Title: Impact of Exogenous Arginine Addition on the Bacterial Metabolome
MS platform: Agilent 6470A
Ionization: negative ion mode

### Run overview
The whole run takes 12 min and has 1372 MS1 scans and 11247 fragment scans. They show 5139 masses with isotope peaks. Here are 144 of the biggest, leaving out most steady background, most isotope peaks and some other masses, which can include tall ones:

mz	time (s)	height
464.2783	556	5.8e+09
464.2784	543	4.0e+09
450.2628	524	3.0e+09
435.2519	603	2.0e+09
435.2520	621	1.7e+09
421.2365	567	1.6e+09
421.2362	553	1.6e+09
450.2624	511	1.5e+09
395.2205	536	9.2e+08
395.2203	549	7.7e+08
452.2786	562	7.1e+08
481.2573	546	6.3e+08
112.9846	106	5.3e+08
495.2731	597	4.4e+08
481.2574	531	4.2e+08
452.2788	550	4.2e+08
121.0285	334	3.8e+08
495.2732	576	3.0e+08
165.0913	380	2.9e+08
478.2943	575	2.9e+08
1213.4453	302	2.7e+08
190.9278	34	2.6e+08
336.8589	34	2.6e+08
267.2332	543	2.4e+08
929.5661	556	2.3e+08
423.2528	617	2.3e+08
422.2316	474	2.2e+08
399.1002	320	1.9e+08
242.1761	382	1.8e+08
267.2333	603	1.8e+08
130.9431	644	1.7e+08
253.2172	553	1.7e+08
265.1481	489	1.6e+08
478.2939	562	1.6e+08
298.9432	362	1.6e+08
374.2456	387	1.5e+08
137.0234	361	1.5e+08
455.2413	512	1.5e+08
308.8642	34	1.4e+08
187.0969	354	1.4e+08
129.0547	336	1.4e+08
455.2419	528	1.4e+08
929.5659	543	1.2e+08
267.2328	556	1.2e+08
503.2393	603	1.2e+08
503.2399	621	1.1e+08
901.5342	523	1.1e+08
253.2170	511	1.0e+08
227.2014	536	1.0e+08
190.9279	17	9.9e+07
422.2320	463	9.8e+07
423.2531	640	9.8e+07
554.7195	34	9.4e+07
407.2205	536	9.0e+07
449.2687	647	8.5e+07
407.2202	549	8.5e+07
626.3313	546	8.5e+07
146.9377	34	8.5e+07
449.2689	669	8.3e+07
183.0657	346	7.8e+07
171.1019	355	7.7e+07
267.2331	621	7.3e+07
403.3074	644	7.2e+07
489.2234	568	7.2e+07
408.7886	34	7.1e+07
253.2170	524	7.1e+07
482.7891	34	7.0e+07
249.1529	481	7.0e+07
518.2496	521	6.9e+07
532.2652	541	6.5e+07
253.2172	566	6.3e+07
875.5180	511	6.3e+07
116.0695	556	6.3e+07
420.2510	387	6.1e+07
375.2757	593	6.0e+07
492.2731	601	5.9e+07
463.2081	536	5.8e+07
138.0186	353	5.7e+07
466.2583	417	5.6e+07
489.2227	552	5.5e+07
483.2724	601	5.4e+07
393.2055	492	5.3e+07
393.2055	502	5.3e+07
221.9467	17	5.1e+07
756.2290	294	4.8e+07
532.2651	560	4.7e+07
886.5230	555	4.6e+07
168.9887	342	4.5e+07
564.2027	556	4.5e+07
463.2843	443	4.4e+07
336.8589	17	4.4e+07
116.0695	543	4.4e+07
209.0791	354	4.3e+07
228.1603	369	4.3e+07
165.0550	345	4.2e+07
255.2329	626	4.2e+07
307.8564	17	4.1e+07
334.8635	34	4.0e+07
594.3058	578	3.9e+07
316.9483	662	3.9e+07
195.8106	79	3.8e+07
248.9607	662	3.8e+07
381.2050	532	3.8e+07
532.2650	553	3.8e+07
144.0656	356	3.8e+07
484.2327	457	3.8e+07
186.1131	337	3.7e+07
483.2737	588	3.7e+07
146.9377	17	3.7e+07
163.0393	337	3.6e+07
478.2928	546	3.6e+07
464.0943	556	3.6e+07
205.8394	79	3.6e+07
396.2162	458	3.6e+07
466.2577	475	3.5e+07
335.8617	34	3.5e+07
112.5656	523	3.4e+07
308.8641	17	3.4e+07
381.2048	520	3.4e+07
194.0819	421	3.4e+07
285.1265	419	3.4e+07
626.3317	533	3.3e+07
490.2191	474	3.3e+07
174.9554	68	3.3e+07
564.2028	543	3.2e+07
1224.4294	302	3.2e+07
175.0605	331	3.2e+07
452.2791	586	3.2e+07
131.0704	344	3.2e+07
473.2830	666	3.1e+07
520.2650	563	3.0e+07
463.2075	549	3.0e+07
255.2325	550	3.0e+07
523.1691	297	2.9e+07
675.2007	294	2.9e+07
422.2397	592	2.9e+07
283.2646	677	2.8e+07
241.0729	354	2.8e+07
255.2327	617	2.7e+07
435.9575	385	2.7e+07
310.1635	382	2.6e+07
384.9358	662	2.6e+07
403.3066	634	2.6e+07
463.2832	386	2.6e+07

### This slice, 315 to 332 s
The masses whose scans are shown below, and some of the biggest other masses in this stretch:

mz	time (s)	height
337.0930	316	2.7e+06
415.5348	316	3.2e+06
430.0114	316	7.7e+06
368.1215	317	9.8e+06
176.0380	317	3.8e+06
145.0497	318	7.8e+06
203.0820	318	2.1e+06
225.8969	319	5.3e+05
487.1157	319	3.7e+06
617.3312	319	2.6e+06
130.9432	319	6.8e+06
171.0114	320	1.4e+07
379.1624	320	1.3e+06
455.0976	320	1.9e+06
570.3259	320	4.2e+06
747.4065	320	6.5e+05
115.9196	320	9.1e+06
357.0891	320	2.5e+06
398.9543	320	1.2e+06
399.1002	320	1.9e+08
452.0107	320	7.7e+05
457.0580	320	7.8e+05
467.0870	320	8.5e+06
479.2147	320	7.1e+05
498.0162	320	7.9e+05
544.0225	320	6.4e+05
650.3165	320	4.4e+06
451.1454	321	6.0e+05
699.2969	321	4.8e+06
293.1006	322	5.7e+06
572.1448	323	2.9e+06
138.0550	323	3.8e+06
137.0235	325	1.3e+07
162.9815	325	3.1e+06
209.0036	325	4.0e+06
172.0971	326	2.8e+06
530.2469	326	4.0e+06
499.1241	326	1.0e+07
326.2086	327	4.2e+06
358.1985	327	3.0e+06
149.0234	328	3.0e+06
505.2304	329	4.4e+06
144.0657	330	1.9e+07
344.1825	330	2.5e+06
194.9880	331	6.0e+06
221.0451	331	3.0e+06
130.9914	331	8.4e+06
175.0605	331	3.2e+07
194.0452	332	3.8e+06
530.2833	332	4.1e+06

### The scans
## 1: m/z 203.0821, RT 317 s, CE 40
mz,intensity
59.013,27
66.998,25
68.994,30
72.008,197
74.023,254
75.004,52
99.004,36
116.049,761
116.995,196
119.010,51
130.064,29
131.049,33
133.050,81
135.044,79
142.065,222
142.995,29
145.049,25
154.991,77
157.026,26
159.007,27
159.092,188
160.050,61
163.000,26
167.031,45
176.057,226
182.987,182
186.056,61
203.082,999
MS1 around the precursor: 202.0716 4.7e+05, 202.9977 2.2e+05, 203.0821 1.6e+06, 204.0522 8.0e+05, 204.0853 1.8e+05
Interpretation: Level 3: C11H12N2O2 | [M-H]- | Tryptophan or isomer | NC(Cc1c[nH]c2ccccc12)C(=O)O. Class: Organoheterocyclic compounds > Indoles and derivatives.
Fragment ions:
- 203.082 = precursor
- 186.056 = C11H8NO2- (loss of NH3)
- 159.092 = C10H11N2- (loss of CO2)
- 142.065 = C10H8N- (loss of CH3NO2)
- 130.064 = C9H8N- (loss of C2H3NO2)
- 116.049 = C8H6N- (loss of C3H5NO2)
- 74.023 = C2H4NO2-
- 72.008 = C2H2NO2-

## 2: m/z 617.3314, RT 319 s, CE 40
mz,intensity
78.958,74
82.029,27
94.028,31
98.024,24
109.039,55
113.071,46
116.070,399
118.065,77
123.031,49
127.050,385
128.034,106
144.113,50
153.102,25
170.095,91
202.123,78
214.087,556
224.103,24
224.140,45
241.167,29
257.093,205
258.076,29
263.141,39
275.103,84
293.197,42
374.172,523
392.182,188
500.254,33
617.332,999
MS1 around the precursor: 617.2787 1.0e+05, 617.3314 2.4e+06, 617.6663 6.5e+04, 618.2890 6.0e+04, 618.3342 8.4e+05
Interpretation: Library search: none. No formula scored well.

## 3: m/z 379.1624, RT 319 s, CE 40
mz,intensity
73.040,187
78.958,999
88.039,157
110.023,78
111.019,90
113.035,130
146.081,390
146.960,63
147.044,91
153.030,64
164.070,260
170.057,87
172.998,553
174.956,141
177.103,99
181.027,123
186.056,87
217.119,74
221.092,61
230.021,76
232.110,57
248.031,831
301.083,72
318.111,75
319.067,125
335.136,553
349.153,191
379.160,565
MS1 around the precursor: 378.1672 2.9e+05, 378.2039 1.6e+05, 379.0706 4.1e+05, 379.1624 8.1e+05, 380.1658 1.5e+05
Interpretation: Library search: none. No formula scored well.

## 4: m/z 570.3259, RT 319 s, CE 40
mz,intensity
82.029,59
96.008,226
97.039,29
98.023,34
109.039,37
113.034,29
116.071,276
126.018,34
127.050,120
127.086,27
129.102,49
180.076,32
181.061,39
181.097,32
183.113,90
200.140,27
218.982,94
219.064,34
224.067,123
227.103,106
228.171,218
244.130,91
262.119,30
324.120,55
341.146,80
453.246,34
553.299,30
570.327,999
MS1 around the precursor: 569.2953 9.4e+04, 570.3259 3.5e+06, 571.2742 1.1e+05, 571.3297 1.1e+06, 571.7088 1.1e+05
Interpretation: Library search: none. No formula scored well. Mass differences fit NH3 to 553.299.

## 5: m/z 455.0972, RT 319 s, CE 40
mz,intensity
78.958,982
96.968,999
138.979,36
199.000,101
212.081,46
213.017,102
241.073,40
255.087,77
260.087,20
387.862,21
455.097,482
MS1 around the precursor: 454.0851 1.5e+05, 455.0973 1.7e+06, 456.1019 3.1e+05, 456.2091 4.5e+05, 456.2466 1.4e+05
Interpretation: Neutral formula C17H21N4O9P ([M-H]-); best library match flavin mononucleotide, SMILES Cc1cc2nc3c(=O)[nH]c(=O)nc-3n(CC(O)C(O)C(O)COP(=O)(O)O)c2cc1C. (Flavin nucleotides).
Fragment ions:
- 455.097 = precursor
- 241.073 = C10H14N2O3P-
- 212.081 = C12H10N3O-
- 199.000 = C4H8O7P-
- 138.979 = C2H4O5P-
- 96.968 = H2O4P- dihydrogen phosphate
- 78.958 = O3P- metaphosphate

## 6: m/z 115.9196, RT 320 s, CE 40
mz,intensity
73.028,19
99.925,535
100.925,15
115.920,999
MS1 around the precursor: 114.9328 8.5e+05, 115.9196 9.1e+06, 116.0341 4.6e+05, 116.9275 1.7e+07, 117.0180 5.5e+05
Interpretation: Likely inorganic or metal-containing ion. This scan alone may not settle the call. (p = 0.78)

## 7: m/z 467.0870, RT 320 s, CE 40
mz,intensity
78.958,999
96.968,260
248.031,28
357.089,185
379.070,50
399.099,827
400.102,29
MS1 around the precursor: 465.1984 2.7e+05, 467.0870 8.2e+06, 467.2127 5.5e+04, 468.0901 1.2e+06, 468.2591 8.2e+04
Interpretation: Likely formula C13H25N2O8PS ([M-H+HCOONa]-, ion C14H25N2NaO10PS-). (p = 0.91). Likely class: Carboxylic acids and derivatives. This ion alone may not settle the call.
Fragment ions:
- 96.968 = H2O4P-
- 78.958 = O3P-

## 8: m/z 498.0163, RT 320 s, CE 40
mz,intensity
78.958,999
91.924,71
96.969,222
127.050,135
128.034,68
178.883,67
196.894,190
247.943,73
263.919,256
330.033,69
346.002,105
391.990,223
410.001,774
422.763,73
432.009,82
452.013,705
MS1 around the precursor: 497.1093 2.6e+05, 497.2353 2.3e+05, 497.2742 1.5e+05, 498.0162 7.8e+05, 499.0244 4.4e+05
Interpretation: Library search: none. No formula scored well.

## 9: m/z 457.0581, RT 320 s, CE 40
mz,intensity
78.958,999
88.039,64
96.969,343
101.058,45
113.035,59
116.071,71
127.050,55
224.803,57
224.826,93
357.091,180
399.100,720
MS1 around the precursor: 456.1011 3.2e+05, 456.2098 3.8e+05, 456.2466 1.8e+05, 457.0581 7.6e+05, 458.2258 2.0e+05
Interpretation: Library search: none. No formula scored well.

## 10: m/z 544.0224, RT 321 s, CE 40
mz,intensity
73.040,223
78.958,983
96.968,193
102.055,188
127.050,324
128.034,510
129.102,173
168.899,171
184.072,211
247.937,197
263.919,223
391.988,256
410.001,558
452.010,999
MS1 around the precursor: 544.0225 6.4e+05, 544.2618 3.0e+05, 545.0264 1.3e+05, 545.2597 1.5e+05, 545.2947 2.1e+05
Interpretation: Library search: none. Tentative formulas, best first: C11H20N3O18P2-, score 0.60. Under C11H20N3O18P2-: assigned product ions: 452.010 C9H16N3O14P2-, 391.988 C7H12N3O12P2-, 263.919 C4N3O7P2-, 129.102 C6H13N2O-, 128.034 C5H6NO3-, 127.050 C5H7N2O2-, 102.055 C4H8NO2-, 78.958 O3P-, 73.040 C2H5N2O-.

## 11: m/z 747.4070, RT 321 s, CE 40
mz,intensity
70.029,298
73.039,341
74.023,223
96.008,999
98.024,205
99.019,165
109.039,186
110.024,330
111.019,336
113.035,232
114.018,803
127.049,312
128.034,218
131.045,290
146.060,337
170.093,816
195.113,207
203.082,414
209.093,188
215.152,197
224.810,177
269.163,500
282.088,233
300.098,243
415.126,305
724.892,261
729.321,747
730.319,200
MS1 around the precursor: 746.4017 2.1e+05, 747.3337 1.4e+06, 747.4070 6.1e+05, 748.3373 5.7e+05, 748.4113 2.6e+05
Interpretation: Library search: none. No formula scored well. The spectrum may be mixed.

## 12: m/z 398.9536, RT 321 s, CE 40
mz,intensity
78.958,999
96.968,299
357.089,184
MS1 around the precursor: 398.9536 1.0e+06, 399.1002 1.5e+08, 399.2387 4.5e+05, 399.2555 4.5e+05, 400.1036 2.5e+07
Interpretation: Likely inorganic or metal-containing ion. (p = 0.80) The spectrum may be mixed.

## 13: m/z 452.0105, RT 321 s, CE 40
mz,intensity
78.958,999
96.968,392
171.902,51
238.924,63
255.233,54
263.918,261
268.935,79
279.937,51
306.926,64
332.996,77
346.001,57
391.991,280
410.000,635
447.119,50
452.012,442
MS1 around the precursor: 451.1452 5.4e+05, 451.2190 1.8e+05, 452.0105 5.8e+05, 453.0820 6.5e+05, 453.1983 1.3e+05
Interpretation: Likely inorganic or metal-containing ion. (p = 0.80)

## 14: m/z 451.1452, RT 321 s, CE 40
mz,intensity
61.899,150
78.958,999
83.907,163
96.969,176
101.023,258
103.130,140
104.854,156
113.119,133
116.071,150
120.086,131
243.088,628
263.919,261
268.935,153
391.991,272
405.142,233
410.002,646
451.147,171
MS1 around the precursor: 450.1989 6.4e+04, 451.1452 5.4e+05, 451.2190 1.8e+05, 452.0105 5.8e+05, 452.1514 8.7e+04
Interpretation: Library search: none. No formula scored well.

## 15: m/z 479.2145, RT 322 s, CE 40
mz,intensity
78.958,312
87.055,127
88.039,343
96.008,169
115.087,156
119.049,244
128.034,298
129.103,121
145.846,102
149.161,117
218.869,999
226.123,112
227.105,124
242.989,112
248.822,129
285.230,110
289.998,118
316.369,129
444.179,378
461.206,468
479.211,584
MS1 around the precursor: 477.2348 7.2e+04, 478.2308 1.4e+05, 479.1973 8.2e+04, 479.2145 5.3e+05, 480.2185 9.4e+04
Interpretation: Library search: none. No formula scored well.

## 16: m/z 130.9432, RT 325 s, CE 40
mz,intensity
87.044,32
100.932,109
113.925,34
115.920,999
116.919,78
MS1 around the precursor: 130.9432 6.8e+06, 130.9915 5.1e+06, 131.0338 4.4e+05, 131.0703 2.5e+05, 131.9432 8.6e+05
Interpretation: Likely inorganic or metal-containing ion. (p = 0.80)

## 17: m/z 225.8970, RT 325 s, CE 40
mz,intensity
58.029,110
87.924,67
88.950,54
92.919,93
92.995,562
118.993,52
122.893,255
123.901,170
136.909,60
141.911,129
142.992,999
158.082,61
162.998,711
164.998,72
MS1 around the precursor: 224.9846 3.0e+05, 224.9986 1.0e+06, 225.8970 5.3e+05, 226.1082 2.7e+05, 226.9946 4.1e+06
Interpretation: Likely inorganic or metal-containing ion. (p = 0.80) The spectrum may be mixed.

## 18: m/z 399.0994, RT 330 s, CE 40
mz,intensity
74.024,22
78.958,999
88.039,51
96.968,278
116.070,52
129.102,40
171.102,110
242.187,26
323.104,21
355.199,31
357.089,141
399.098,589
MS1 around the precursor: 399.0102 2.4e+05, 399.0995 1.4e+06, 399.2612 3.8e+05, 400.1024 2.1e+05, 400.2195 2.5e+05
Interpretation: Elutes with scan 7, and together they fit one molecule, C13H25N2O8PS, as [M-H+HCOONa]- there and [M-H]- here. Tentatively S-acetylphosphopantotheine, CC(=O)SCCNC(=O)CCNC(=O)C(O)C(C)(C)COP(=O)(O)O or a related isomer (C13H25N2O8PS, [M-H]-). (p = 0.51). Likely class: Carboxylic acids and derivatives.
Fragment ions:
- 399.098 = precursor
- 171.102 = C9H15O3-
- 129.102 = C6H13N2O-
- 96.968 = H2O4P-
- 78.958 = O3P-
Ranked candidates for C13H25N2O8PS [M-H]-:
- S-acetylphosphopantotheine, CC(=O)SCCNC(=O)CCNC(=O)C(O)C(C)(C)COP(=O)(O)O (0.37)
- not listed (0.63)

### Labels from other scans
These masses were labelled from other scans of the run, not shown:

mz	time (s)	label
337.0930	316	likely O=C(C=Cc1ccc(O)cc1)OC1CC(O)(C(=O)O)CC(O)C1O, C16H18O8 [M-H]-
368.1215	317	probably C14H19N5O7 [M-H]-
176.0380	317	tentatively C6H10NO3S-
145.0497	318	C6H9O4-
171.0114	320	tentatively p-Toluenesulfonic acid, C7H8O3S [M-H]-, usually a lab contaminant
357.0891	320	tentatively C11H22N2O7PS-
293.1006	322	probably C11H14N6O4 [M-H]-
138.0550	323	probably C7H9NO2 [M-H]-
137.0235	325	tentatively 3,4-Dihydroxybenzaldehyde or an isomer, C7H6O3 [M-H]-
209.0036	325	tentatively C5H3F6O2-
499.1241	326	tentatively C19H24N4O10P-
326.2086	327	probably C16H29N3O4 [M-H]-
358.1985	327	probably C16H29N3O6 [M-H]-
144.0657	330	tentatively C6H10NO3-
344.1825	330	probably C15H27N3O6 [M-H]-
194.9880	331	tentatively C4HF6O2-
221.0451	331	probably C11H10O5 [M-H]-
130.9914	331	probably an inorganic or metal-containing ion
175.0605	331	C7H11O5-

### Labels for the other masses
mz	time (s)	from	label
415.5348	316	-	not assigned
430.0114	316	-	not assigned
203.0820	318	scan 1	tentatively Tryptophan or an isomer, C11H12N2O2 [M-H]-
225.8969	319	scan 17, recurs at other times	probably an inorganic or metal-containing ion (perhaps background, or a peak's tail)
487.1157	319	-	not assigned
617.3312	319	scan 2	not assigned
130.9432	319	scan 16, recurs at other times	probably an inorganic or metal-containing ion (perhaps background, or a peak's tail)
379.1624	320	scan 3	not assigned
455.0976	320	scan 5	putatively flavin mononucleotide, C17H21N4O9P [M-H]-
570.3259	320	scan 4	not assigned
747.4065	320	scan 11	not assigned
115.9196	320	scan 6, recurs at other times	probably an inorganic or metal-containing ion (perhaps background, or a peak's tail)
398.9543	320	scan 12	probably an inorganic or metal-containing ion
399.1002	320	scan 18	tentatively S-acetylphosphopantotheine or an isomer, C13H25N2O8PS [M-H]-
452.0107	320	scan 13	probably an inorganic or metal-containing ion
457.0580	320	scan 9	not assigned
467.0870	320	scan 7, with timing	probably [M-H+HCOONa]- of the molecule that gives 399.1002 (tentatively S-acetylphosphopantotheine or an isomer)
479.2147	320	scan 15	not assigned
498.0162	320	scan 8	not assigned
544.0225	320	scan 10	not assigned
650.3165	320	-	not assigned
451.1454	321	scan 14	not assigned
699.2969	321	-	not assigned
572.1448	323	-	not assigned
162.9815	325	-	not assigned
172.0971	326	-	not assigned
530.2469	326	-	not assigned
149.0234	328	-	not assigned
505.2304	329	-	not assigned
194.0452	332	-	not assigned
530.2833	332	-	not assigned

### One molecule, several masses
- At 320 s, 2 masses probably come from one molecule, tentatively S-acetylphosphopantotheine or an isomer (C13H25N2O8PS): 399.1002 [M-H]- and 467.0870 [M-H+HCOONa]-.